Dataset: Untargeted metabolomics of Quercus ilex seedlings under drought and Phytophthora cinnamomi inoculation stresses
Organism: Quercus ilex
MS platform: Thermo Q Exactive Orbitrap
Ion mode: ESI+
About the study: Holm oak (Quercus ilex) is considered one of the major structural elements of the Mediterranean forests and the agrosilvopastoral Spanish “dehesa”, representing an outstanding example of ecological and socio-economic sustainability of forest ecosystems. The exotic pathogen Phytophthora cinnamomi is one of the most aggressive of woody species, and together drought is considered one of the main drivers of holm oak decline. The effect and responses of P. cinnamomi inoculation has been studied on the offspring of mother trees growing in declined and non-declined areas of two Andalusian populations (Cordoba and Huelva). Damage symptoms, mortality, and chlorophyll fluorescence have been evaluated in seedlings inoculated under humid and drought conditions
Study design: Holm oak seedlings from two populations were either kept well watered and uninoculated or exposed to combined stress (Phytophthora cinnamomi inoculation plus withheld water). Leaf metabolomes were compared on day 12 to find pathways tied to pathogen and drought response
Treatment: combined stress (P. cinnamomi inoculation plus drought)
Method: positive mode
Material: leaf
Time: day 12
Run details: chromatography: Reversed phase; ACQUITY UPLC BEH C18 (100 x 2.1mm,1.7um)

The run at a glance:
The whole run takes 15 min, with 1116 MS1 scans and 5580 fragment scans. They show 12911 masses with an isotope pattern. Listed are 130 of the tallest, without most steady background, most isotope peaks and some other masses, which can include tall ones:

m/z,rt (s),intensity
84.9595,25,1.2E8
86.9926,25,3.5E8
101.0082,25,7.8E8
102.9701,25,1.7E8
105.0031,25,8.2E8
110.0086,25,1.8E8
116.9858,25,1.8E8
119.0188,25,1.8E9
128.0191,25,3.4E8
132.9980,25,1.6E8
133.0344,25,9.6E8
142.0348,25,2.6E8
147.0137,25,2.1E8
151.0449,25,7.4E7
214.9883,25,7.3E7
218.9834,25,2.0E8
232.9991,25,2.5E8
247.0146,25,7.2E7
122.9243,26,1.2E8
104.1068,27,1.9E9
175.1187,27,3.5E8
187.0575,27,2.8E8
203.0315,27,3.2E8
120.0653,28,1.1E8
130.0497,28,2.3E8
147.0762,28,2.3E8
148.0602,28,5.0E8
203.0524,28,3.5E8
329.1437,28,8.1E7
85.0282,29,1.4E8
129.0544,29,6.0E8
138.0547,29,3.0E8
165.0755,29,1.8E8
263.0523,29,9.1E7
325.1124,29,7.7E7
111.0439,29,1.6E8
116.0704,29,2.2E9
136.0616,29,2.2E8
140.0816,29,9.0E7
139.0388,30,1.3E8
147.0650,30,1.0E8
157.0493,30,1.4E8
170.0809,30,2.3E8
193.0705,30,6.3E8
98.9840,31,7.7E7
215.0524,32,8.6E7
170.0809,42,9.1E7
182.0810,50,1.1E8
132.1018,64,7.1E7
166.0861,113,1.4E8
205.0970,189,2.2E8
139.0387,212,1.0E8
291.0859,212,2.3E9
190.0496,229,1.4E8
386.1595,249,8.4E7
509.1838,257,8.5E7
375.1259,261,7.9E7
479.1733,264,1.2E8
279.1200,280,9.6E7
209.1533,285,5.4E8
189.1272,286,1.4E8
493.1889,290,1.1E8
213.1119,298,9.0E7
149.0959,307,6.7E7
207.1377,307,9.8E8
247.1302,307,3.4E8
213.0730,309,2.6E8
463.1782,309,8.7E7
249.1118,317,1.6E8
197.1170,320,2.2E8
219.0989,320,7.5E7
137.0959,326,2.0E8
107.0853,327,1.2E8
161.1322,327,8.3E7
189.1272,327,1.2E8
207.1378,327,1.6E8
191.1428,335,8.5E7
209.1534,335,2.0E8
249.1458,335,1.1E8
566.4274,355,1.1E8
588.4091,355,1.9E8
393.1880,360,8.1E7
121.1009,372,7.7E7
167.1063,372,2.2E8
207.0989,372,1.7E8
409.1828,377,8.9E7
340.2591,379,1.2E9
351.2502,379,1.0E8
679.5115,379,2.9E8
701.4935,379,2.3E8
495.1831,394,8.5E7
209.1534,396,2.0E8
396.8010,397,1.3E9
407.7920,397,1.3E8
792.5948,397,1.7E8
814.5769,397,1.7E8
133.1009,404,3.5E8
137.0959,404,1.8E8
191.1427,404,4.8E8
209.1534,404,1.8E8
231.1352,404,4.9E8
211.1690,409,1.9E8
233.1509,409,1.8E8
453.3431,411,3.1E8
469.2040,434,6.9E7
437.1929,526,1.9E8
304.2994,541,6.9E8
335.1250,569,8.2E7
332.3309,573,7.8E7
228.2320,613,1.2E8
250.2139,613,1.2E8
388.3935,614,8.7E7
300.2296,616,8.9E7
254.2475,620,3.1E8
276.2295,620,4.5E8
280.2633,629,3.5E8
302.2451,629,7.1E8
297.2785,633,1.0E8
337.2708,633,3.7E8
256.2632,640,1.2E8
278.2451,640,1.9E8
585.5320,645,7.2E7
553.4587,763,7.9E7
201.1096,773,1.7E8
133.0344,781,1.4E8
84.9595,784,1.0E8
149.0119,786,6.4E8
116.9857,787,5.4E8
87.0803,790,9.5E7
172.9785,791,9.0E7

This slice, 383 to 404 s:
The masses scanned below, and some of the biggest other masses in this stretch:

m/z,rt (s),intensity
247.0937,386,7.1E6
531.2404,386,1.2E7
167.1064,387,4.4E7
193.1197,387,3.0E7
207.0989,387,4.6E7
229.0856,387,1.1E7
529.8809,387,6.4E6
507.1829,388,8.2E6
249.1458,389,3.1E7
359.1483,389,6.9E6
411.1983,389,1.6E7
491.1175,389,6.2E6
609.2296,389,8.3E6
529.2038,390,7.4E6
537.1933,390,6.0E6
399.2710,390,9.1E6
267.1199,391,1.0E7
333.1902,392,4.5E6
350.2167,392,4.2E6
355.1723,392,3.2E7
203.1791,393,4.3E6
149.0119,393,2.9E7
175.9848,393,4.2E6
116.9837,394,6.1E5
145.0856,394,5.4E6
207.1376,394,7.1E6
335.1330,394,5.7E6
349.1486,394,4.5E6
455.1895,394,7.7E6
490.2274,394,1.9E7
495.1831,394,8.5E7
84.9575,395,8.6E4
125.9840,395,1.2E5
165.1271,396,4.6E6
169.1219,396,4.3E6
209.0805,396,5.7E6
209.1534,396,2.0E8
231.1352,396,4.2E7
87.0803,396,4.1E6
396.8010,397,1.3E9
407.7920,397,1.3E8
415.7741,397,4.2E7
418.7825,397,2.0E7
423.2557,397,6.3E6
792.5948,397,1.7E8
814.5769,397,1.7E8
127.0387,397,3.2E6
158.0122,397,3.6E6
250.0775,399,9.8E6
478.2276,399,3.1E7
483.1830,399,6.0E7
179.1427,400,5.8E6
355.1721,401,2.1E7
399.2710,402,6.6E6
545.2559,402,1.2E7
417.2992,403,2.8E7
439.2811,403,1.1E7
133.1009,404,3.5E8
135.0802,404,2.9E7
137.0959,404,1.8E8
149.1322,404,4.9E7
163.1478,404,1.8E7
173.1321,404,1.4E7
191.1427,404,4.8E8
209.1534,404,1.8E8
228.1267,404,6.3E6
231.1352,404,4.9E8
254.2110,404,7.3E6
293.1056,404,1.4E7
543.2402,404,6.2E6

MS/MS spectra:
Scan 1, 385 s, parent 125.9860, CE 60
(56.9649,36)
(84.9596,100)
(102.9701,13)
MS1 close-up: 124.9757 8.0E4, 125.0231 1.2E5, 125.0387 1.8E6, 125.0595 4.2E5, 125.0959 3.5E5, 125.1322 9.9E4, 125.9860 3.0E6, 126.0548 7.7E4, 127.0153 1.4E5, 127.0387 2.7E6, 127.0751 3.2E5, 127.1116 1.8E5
Probably not a sample metabolite as such: calcium adduct ion, CaC3H4NO2+. (p = 0.65)

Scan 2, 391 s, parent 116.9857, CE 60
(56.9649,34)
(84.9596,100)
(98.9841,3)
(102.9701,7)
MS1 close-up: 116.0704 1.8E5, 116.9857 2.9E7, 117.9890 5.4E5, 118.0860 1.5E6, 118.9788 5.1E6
Reads as inorganic or metal-containing ion. (p = 0.80)

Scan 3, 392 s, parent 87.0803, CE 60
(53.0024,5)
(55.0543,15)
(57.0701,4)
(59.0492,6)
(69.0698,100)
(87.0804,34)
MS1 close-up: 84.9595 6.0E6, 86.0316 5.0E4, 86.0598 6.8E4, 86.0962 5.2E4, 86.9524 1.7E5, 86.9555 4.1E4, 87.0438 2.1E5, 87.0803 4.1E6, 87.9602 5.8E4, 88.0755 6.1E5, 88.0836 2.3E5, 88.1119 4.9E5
C5H11O+; most likely C5H10O as [M+H]+. No structure assigned. (p = 0.99).
Peaks: 55.0543 = C4H7+ (CH4O lost); 57.0701 = C4H9+ (CH2O lost); 59.0492 = C3H7O+ (C2H4 lost); 69.0698 = C5H9+ (H2O lost); 87.0804 = C5H11O+ precursor
Structure candidates for C5H10O [M+H]+, most likely first: Cyclopentanol, OC1CCCC1 0.25; 2-Methyltetrahydrofuran, CC1CCCO1 0.05; Isoprenol, C=C(C)CCO 0.04; Tetrahydropyran, C1CCOCC1 0.03; other 0.63

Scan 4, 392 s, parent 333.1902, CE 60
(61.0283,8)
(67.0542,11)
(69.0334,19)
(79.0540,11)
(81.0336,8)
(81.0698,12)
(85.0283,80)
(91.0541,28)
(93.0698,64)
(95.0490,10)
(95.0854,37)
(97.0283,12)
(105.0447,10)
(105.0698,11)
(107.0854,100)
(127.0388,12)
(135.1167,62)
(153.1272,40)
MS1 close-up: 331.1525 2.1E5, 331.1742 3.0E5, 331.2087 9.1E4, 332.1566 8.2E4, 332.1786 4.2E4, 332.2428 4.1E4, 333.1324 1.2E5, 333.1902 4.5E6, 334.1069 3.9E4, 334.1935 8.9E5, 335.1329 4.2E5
C16H29O7+; most likely C16H28O7 as [M+H]+. No structure assigned. (p = 0.95). Class: Prenol lipids.
Peaks: 61.0283 = C2H5O2+; 67.0542 = C5H7+; 69.0334 = C4H5O+; 79.0540 = C6H7+; 81.0336 = C5H5O+; 81.0698 = C6H9+; 85.0283 = C4H5O2+; 91.0541 = C7H7+; 93.0698 = C7H9+; 95.0490 = C6H7O+; 95.0854 = C7H11+; 97.0283 = C5H5O2+; 105.0698 = C8H9+; 107.0854 = C8H11+; 127.0388 = C6H7O3+; 135.1167 = C10H15+; 153.1272 = C10H17O+

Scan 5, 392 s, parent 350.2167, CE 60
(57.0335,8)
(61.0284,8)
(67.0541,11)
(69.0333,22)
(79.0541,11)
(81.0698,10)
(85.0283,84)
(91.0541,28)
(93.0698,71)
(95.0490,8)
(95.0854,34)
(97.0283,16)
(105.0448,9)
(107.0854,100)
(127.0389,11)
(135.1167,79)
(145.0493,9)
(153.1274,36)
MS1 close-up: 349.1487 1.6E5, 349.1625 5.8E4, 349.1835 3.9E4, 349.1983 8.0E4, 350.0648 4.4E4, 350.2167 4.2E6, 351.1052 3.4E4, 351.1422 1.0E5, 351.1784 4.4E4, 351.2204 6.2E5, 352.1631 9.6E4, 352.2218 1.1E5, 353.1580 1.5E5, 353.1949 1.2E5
Comes out with scan 4, and the two masses fit one molecule, C16H28O7, as [M+H]+ there and [M+NH4]+ here. The ion is then C16H32NO7+.
Peaks: 57.0335 = C3H5O+; 61.0284 = C2H5O2+; 67.0541 = C5H7+; 69.0333 = C4H5O+; 79.0541 = C6H7+; 81.0698 = C6H9+; 85.0283 = C4H5O2+; 91.0541 = C7H7+; 93.0698 = C7H9+; 95.0490 = C6H7O+; 95.0854 = C7H11+; 97.0283 = C5H5O2+; 107.0854 = C8H11+; 127.0389 = C6H7O3+; 135.1167 = C10H15+; 145.0493 = C6H9O4+; 153.1274 = C10H17O+

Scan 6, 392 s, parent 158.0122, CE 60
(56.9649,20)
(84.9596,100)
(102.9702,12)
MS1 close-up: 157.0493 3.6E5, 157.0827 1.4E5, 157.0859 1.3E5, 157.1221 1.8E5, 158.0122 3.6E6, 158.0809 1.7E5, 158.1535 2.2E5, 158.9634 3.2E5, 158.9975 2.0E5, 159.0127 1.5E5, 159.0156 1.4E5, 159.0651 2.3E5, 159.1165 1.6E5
Probably not a sample metabolite as such: calcium adduct ion, CaC4H8NO3+. (p = 0.67)

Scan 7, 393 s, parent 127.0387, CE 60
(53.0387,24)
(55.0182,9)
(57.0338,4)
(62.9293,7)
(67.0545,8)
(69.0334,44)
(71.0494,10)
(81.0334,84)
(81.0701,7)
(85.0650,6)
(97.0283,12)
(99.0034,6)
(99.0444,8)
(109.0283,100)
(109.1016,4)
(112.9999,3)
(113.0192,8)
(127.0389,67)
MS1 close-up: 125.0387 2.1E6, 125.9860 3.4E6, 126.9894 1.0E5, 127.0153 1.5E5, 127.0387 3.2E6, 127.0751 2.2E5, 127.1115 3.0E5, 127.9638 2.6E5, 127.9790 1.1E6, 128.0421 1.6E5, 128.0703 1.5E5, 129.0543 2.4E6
Ion formula C6H7O3+; adduct and structure open. (p = 1.00).
Peaks: 53.0387 = C4H5+ (C2H2O3 lost); 55.0182 = C3H3O+ (C3H4O2 lost); 69.0334 = C4H5O+ (C2H2O2 lost); 71.0494 = C4H7O+ (C2O2 lost); 81.0334 = C5H5O+ (CH2O2 lost); 97.0283 = C5H5O2+ (CH2O lost); 99.0444 = C5H7O2+ (CO lost); 109.0283 = C6H5O2+ (H2O lost); 127.0389 = C6H7O3+ precursor

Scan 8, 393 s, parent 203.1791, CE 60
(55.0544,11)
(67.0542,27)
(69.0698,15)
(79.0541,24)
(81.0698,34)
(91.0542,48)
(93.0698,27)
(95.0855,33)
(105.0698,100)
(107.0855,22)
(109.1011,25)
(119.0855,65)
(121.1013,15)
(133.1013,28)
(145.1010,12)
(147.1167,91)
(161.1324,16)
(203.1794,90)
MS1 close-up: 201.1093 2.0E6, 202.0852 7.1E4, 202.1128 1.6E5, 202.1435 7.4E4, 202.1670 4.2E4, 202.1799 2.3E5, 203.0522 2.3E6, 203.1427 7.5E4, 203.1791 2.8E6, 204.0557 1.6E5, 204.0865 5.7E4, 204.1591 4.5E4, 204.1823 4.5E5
Ion formula C15H23+; adduct and structure open. (p = 1.00).
Peaks: 55.0544 = C4H7+; 67.0542 = C5H7+; 69.0698 = C5H9+; 79.0541 = C6H7+; 81.0698 = C6H9+; 91.0542 = C7H7+; 93.0698 = C7H9+; 95.0855 = C7H11+; 105.0698 = C8H9+ (C7H14 lost); 107.0855 = C8H11+ (C7H12 lost); 109.1011 = C8H13+ (C7H10 lost); 119.0855 = C9H11+ (C6H12 lost); 121.1013 = C9H13+ (C6H10 lost); 133.1013 = C10H13+ (C5H10 lost); 145.1010 = C11H13+ (C4H10 lost); 147.1167 = C11H15+ (C4H8 lost); 161.1324 = C12H17+ (C3H6 lost); 203.1794 = C15H23+ precursor

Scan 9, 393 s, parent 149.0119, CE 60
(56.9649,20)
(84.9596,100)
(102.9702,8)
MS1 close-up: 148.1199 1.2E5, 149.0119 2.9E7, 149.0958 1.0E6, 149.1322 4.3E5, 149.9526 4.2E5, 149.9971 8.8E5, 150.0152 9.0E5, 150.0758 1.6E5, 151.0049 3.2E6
Probably not a sample metabolite as such: calcium adduct ion, CaC3H9O4+. (p = 0.96)

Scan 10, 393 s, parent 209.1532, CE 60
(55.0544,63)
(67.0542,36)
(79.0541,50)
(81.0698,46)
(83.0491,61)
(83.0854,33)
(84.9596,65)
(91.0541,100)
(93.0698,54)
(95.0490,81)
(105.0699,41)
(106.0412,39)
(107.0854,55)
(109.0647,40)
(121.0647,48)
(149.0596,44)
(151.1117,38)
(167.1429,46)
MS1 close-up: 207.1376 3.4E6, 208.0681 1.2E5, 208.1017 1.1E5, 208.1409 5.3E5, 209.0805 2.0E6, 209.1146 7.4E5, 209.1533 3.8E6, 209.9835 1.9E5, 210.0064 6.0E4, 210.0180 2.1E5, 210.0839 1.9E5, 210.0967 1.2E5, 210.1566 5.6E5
C13H21O2+; most likely C13H20O2 as [M+H]+. No structure assigned. (p = 0.83).
Peaks: 55.0544 = C4H7+; 67.0542 = C5H7+; 79.0541 = C6H7+; 81.0698 = C6H9+; 83.0491 = C5H7O+; 83.0854 = C6H11+; 91.0541 = C7H7+; 93.0698 = C7H9+; 95.0490 = C6H7O+; 105.0699 = C8H9+; 106.0412 = C7H6O+•; 107.0854 = C8H11+; 109.0647 = C7H9O+; 121.0647 = C8H9O+ (C5H12O lost); 151.1117 = C10H15O+ (C3H6O lost); 167.1429 = C11H19O+ (C2H2O lost)

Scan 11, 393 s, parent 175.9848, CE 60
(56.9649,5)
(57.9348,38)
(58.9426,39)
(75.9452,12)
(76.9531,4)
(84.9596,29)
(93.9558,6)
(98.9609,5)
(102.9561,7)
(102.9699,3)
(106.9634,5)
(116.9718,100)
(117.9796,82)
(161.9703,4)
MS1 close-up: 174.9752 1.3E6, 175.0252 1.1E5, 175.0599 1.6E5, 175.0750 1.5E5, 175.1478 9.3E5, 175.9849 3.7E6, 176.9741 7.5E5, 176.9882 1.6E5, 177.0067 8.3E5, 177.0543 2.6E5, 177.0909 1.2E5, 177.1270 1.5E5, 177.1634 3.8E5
Reads as inorganic or metal-containing ion. (p = 0.80)

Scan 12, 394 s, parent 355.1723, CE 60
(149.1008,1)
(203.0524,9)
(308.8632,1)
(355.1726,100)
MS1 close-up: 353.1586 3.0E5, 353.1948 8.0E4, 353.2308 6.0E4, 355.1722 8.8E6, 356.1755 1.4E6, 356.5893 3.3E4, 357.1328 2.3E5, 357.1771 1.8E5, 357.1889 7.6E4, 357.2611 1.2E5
Appears at about the same time as scan 4, and together they fit one molecule, C16H28O7, as [M+H]+ there and [M+Na]+ here. That would make the ion C16H28NaO7+.
Peaks: 203.0524 = C6H12NaO6+; 355.1726 = C16H28NaO7+ precursor
Structure candidates for C16H28O7 [M+Na]+, most likely first: p-Menth-1-ene-4,6-diol 4-glucoside, CC1=CCC(OC2OC(CO)C(O)C(O)C2O)(C(C)C)CC1O 0.13; CC(C)C1(OC2OC(CO)C(O)C(O)C2O)CC=C(CO)CC1 0.06; 6Z-8-Hydroxygeraniol 8-O-glucoside, CC(=CCCC(C)=CCOC1OC(CO)C(O)C(O)C1O)CO 0.06; C=CC(C)(CCC=C(C)CO)OC1OC(CO)C(O)C(O)C1O 0.04; other 0.71

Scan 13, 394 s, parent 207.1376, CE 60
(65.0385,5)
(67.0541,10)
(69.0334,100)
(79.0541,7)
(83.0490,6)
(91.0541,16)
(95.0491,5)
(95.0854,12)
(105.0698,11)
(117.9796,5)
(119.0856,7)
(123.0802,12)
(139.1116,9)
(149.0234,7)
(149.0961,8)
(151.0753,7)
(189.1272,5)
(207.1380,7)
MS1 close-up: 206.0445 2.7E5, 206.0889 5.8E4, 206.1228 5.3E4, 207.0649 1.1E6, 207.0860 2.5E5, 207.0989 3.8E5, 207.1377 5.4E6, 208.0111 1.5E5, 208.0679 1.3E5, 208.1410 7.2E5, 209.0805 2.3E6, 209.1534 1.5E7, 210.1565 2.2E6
Ion formula C13H19O2+; adduct and structure open. (p = 1.00).
Peaks: 65.0385 = C5H5+; 67.0541 = C5H7+; 69.0334 = C4H5O+; 79.0541 = C6H7+; 83.0490 = C5H7O+; 91.0541 = C7H7+; 95.0491 = C6H7O+; 95.0854 = C7H11+; 105.0698 = C8H9+; 119.0856 = C9H11+ (C4H8O2 lost); 123.0802 = C8H11O+ (C5H8O lost); 139.1116 = C9H15O+ (C4H4O lost); 149.0961 = C10H13O+ (C3H6O lost); 151.0753 = C9H11O2+ (C4H8 lost); 189.1272 = C13H17O+ (H2O lost); 207.1380 = C13H19O2+ precursor

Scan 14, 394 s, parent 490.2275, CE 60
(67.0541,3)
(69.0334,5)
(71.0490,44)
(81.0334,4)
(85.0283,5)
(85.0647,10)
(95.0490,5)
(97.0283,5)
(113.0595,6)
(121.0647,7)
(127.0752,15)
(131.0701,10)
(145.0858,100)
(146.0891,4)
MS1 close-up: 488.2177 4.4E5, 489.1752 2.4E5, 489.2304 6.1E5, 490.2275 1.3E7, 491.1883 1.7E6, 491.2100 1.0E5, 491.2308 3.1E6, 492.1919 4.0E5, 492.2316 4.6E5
C22H36NO11+; most likely C22H32O11 as [M+NH4]+. No structure assigned. Another ion of the same compound would help confirm this. (p = 0.82).
Peaks: 69.0334 = C4H5O+; 71.0490 = C4H7O+; 85.0283 = C4H5O2+; 85.0647 = C5H9O+; 95.0490 = C6H7O+; 97.0283 = C5H5O2+; 113.0595 = C6H9O2+; 121.0647 = C8H9O+; 127.0752 = C7H11O2+; 131.0701 = C6H11O3+; 145.0858 = C7H13O3+

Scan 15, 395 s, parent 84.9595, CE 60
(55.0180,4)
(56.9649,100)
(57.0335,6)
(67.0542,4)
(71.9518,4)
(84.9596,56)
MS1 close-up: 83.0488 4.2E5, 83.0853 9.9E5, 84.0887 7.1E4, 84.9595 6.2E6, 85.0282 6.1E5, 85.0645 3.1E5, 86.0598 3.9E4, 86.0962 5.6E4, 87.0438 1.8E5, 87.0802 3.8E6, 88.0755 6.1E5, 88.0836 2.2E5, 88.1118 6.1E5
Reads as inorganic or metal-containing ion. (p = 0.80)

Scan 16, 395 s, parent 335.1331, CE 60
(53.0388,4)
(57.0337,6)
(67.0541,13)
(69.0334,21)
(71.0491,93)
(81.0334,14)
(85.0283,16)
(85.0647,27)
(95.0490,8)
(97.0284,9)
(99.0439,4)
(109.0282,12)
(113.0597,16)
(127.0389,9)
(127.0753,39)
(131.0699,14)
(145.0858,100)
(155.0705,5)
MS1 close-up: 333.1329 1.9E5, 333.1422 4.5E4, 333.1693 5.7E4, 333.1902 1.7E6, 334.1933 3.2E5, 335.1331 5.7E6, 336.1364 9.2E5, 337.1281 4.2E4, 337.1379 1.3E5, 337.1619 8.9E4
Ion formula C14H23O9+; adduct and structure open. (p = 0.94).
Peaks: 53.0388 = C4H5+; 57.0337 = C3H5O+; 67.0541 = C5H7+; 69.0334 = C4H5O+; 71.0491 = C4H7O+; 81.0334 = C5H5O+; 85.0283 = C4H5O2+; 85.0647 = C5H9O+; 95.0490 = C6H7O+; 97.0284 = C5H5O2+; 109.0282 = C6H5O2+; 113.0597 = C6H9O2+; 127.0389 = C6H7O3+; 127.0753 = C7H11O2+; 131.0699 = C6H11O3+; 145.0858 = C7H13O3+; 155.0705 = C8H11O3+

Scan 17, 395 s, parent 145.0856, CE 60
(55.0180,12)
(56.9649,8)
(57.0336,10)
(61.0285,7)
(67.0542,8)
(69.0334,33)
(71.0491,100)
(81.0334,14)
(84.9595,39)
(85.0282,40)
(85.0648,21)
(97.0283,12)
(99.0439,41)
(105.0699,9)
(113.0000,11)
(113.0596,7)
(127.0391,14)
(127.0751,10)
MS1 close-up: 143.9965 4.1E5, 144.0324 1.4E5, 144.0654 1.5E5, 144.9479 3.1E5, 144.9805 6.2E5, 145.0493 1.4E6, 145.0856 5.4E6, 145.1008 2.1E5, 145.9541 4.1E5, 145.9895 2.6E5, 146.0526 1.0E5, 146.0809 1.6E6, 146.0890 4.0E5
Ion formula C7H13O3+; adduct and structure open. (p = 0.94).
Peaks: 55.0180 = C3H3O+ (C4H10O2 lost); 57.0336 = C3H5O+ (C4H8O2 lost); 61.0285 = C2H5O2+ (C5H8O lost); 67.0542 = C5H7+ (C2H6O3 lost); 69.0334 = C4H5O+ (C3H8O2 lost); 71.0491 = C4H7O+ (C3H6O2 lost); 81.0334 = C5H5O+; 85.0282 = C4H5O2+ (C3H8O lost); 85.0648 = C5H9O+ (C2H4O2 lost); 97.0283 = C5H5O2+; 99.0439 = C5H7O2+ (C2H6O lost); 113.0596 = C6H9O2+ (CH4O lost); 127.0751 = C7H11O2+ (H2O lost)

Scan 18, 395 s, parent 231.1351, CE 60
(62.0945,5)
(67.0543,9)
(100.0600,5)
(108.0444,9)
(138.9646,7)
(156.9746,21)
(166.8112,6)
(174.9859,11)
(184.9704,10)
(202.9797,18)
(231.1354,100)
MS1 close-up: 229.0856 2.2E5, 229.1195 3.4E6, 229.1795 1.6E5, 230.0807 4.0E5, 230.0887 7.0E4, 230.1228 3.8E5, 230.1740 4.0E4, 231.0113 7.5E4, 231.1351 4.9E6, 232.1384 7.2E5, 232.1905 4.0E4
Comes out with scan 10, and together they fit one molecule, C13H20O2, as [M+H]+ there and [M+Na]+ here. That would make the ion C13H20NaO2+.

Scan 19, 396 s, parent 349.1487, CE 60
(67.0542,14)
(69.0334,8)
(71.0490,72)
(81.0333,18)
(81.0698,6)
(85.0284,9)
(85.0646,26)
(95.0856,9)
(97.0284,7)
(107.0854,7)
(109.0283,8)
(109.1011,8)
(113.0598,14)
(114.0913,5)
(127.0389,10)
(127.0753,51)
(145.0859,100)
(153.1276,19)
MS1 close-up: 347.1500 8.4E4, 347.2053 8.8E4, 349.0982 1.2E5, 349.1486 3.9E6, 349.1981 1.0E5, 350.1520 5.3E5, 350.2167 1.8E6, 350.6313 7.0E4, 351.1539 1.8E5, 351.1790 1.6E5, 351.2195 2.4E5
Ion formula C15H25O9+; adduct and structure open. (p = 0.93).
Peaks: 67.0542 = C5H7+; 69.0334 = C4H5O+; 71.0490 = C4H7O+; 81.0333 = C5H5O+; 81.0698 = C6H9+; 85.0284 = C4H5O2+; 85.0646 = C5H9O+; 95.0856 = C7H11+; 97.0284 = C5H5O2+; 107.0854 = C8H11+; 109.0283 = C6H5O2+; 109.1011 = C8H13+; 113.0598 = C6H9O2+; 127.0389 = C6H7O3+; 127.0753 = C7H11O2+; 145.0859 = C7H13O3+; 153.1276 = C10H17O+

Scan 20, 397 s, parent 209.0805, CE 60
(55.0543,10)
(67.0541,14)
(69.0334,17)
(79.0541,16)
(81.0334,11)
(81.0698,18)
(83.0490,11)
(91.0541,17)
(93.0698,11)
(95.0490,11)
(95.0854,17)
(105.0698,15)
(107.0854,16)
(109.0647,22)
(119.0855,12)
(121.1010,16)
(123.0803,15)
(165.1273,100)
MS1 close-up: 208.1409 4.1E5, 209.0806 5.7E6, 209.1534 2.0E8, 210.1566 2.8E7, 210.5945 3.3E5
C11H13O4+; most likely C11H12O4 as [M+H]+. No structure assigned. (p = 0.78) The spectrum may be mixed.
Peaks: 55.0543 = C4H7+; 67.0541 = C5H7+; 69.0334 = C4H5O+; 79.0541 = C6H7+; 81.0334 = C5H5O+; 81.0698 = C6H9+; 83.0490 = C5H7O+; 91.0541 = C7H7+; 93.0698 = C7H9+; 95.0490 = C6H7O+; 95.0854 = C7H11+; 105.0698 = C8H9+; 107.0854 = C8H11+; 109.0647 = C7H9O+; 119.0855 = C9H11+ (C2H2O4 lost); 121.1010 = C9H13+ (C2O4 lost); 123.0803 = C8H11O+ (C3H2O3 lost)

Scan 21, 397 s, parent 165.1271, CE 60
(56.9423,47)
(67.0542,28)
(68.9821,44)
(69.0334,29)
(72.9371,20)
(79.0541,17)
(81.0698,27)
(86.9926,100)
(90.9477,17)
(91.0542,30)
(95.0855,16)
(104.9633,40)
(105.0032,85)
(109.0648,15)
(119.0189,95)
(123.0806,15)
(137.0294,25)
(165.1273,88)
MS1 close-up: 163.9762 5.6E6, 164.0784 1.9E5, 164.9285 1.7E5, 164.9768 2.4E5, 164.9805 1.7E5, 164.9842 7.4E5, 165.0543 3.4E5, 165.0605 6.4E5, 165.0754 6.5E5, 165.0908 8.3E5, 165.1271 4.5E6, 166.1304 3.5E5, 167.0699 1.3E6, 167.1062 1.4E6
Ion formula probably C11H17O+. This spectrum alone may not be enough to confirm it. Much of the strong signal is not assigned to this ion.

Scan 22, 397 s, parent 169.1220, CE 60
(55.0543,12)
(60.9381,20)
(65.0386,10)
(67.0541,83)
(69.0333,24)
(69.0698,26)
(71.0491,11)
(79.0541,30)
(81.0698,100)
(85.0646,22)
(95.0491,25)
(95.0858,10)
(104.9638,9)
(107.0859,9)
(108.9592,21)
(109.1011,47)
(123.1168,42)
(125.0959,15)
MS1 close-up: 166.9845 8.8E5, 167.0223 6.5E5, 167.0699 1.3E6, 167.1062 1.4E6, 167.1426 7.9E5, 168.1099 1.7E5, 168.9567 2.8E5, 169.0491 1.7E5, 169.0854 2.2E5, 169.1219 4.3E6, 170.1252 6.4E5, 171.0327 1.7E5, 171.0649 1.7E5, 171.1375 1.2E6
Ion formula C10H17O2+; adduct and structure open. Another ion of the same compound would help confirm this. (p = 0.97).
Peaks: 55.0543 = C4H7+; 65.0386 = C5H5+; 67.0541 = C5H7+; 69.0333 = C4H5O+; 69.0698 = C5H9+; 71.0491 = C4H7O+ (C6H10O lost); 79.0541 = C6H7+ (C4H10O2 lost); 81.0698 = C6H9+ (C4H8O2 lost); 85.0646 = C5H9O+ (C5H8O lost); 95.0491 = C6H7O+ (C4H10O lost); 95.0858 = C7H11+ (C3H6O2 lost); 107.0859 = C8H11+ (C2H6O2 lost); 109.1011 = C8H13+ (C2H4O2 lost); 123.1168 = C9H15+ (CH2O2 lost); 125.0959 = C8H13O+ (C2H4O lost)

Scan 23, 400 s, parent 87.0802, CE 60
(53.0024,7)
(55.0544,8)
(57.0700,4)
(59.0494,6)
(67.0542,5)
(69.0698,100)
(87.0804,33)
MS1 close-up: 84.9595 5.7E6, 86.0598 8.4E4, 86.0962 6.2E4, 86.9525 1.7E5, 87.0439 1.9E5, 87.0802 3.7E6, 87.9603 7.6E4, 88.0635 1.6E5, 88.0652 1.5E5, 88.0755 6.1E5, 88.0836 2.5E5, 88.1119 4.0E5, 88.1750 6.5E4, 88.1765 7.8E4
C5H11O+; most likely C5H10O as [M+H]+. No structure assigned. (p = 0.99).
Peaks: 55.0544 = C4H7+ (CH4O lost); 59.0494 = C3H7O+ (C2H4 lost); 69.0698 = C5H9+ (H2O lost); 87.0804 = C5H11O+ precursor
Structure candidates for C5H10O [M+H]+, most likely first: Cyclopentanol, OC1CCCC1 0.25; 2-Methyltetrahydrofuran, CC1CCCO1 0.05; Isoprenol, C=C(C)CCO 0.04; Tetrahydropyran, C1CCOCC1 0.03; other 0.63

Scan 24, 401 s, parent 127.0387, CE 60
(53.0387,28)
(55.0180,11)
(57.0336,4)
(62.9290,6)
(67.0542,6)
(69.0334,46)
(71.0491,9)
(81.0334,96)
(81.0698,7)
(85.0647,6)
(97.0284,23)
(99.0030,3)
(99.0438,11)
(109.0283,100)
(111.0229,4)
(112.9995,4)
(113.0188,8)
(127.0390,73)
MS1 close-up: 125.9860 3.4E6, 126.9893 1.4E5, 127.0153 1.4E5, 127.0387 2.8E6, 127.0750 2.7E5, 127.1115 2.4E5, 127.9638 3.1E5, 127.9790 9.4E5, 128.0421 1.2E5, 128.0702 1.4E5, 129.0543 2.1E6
Ion formula C6H7O3+; adduct and structure open. (p = 1.00). Class: Organooxygen compounds.
Peaks: 53.0387 = C4H5+ (C2H2O3 lost); 55.0180 = C3H3O+ (C3H4O2 lost); 69.0334 = C4H5O+ (C2H2O2 lost); 71.0491 = C4H7O+ (C2O2 lost); 81.0334 = C5H5O+ (CH2O2 lost); 97.0284 = C5H5O2+ (CH2O lost); 99.0438 = C5H7O2+ (CO lost); 109.0283 = C6H5O2+ (H2O lost); 127.0390 = C6H7O3+ precursor

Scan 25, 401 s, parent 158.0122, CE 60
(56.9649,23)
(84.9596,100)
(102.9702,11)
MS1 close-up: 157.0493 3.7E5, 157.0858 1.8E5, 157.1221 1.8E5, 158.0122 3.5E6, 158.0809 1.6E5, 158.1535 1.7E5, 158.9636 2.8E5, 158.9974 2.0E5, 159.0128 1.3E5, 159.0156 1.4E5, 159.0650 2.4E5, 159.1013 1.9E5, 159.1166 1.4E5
Reads as inorganic or metal-containing ion. (p = 0.80)

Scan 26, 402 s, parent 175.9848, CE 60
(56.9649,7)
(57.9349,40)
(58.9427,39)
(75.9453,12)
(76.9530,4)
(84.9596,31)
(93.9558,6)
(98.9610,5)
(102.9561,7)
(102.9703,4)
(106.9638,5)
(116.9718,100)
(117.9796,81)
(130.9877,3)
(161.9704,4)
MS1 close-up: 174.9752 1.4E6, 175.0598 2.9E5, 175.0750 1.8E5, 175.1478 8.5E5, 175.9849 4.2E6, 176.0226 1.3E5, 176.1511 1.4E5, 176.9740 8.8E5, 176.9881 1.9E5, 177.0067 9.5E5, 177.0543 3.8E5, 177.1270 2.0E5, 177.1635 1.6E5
Reads as inorganic or metal-containing ion. (p = 0.80)

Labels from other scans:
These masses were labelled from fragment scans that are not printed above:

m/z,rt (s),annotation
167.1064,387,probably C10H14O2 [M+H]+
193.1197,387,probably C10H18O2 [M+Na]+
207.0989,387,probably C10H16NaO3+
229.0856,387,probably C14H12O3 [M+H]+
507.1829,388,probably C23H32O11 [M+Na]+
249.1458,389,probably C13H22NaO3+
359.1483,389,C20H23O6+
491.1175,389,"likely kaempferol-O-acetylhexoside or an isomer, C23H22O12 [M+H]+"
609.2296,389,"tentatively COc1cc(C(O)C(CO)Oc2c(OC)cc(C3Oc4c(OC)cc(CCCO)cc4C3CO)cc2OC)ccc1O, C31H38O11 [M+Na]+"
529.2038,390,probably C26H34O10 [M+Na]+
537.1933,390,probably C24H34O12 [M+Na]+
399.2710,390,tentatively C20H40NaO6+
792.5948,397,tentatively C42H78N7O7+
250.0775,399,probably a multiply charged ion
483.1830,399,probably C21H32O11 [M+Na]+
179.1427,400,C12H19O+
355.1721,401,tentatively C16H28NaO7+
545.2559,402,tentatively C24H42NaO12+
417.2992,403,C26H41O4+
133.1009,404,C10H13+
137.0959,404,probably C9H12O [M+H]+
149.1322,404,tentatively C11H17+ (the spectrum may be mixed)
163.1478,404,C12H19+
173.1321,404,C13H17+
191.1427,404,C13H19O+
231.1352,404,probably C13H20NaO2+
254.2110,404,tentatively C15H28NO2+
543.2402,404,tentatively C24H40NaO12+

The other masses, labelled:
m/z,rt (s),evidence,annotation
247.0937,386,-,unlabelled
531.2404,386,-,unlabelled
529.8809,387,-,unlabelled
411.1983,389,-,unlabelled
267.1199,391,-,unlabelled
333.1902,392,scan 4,probably C16H28O7 [M+H]+
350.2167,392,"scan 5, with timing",probably [M+NH4]+ of the molecule that gives 333.1902 (C16H28O7)
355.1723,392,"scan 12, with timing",probably [M+Na]+ of the molecule that gives 333.1902 (C16H28O7)
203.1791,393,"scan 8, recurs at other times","C15H23+ (perhaps background, or a peak's tail)"
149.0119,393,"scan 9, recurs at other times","probably a calcium adduct ion (perhaps background, or a peak's tail)"
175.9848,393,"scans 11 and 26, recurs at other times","probably an inorganic or metal-containing ion (perhaps background, or a peak's tail)"
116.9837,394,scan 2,probably an inorganic or metal-containing ion
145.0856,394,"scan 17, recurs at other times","C7H13O3+ (perhaps background, or a peak's tail)"
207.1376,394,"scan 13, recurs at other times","C13H19O2+ (perhaps background, or a peak's tail)"
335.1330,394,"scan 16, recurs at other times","C14H23O9+ (perhaps background, or a peak's tail)"
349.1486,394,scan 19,C15H25O9+
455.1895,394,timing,probably [M+H-H2O]+ of the molecule that gives 490.2274 (C22H32O11)
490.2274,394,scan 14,probably C22H32O11 [M+NH4]+
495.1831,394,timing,probably [M+Na]+ of the molecule that gives 490.2274 (C22H32O11)
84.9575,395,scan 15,probably an inorganic or metal-containing ion
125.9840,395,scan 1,probably a calcium adduct ion
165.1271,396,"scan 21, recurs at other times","tentatively C11H17O+ (the spectrum may be mixed) (perhaps background, or a peak's tail)"
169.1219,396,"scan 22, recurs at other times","probably C10H17O2+ (perhaps background, or a peak's tail)"
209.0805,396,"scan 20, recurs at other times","probably C11H12O4 [M+H]+ (the spectrum may be mixed) (perhaps background, or a peak's tail)"
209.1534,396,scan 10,probably C13H20O2 [M+H]+
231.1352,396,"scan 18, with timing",probably [M+Na]+ of the molecule that gives 209.1534 (C13H20O2)
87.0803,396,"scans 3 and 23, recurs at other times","probably C5H10O [M+H]+ (perhaps background, or a peak's tail)"
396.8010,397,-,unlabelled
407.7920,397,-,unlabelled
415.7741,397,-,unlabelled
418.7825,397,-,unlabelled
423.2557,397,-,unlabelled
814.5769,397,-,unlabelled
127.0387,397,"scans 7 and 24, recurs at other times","C6H7O3+ (perhaps background, or a peak's tail)"
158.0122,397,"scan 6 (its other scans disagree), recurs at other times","probably a calcium adduct ion (perhaps background, or a peak's tail)"
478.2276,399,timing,probably [M+NH4]+ of the molecule that gives 483.1830 (C21H32O11)
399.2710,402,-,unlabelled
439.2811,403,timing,probably [2M+Na]+ of the molecule that gives 231.1352 (C13H20O2)
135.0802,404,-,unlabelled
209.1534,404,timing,probably [M+H]+ of the molecule that gives 231.1352 (C13H20O2)
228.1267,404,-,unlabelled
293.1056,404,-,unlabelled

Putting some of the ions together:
- At 392 s, 3 masses probably come from one molecule, C16H28O7: 333.1902 [M+H]+, 355.1723 [M+Na]+ and 350.2167 [M+NH4]+.
- At 394 s, 3 masses probably come from one molecule, C22H32O11: 490.2274 [M+NH4]+, 495.1831 [M+Na]+ and 455.1895 [M+H-H2O]+.
- At 396 s, 2 masses probably come from one molecule, C13H20O2: 209.1534 [M+H]+ and 231.1352 [M+Na]+.
- At 399 s, 2 masses probably come from one molecule, C21H32O11: 483.1830 [M+Na]+ and 478.2276 [M+NH4]+.
- At 404 s, 3 masses probably come from one molecule, C13H20O2: 231.1352 [M+Na]+, 209.1534 [M+H]+ and 439.2811 [2M+Na]+.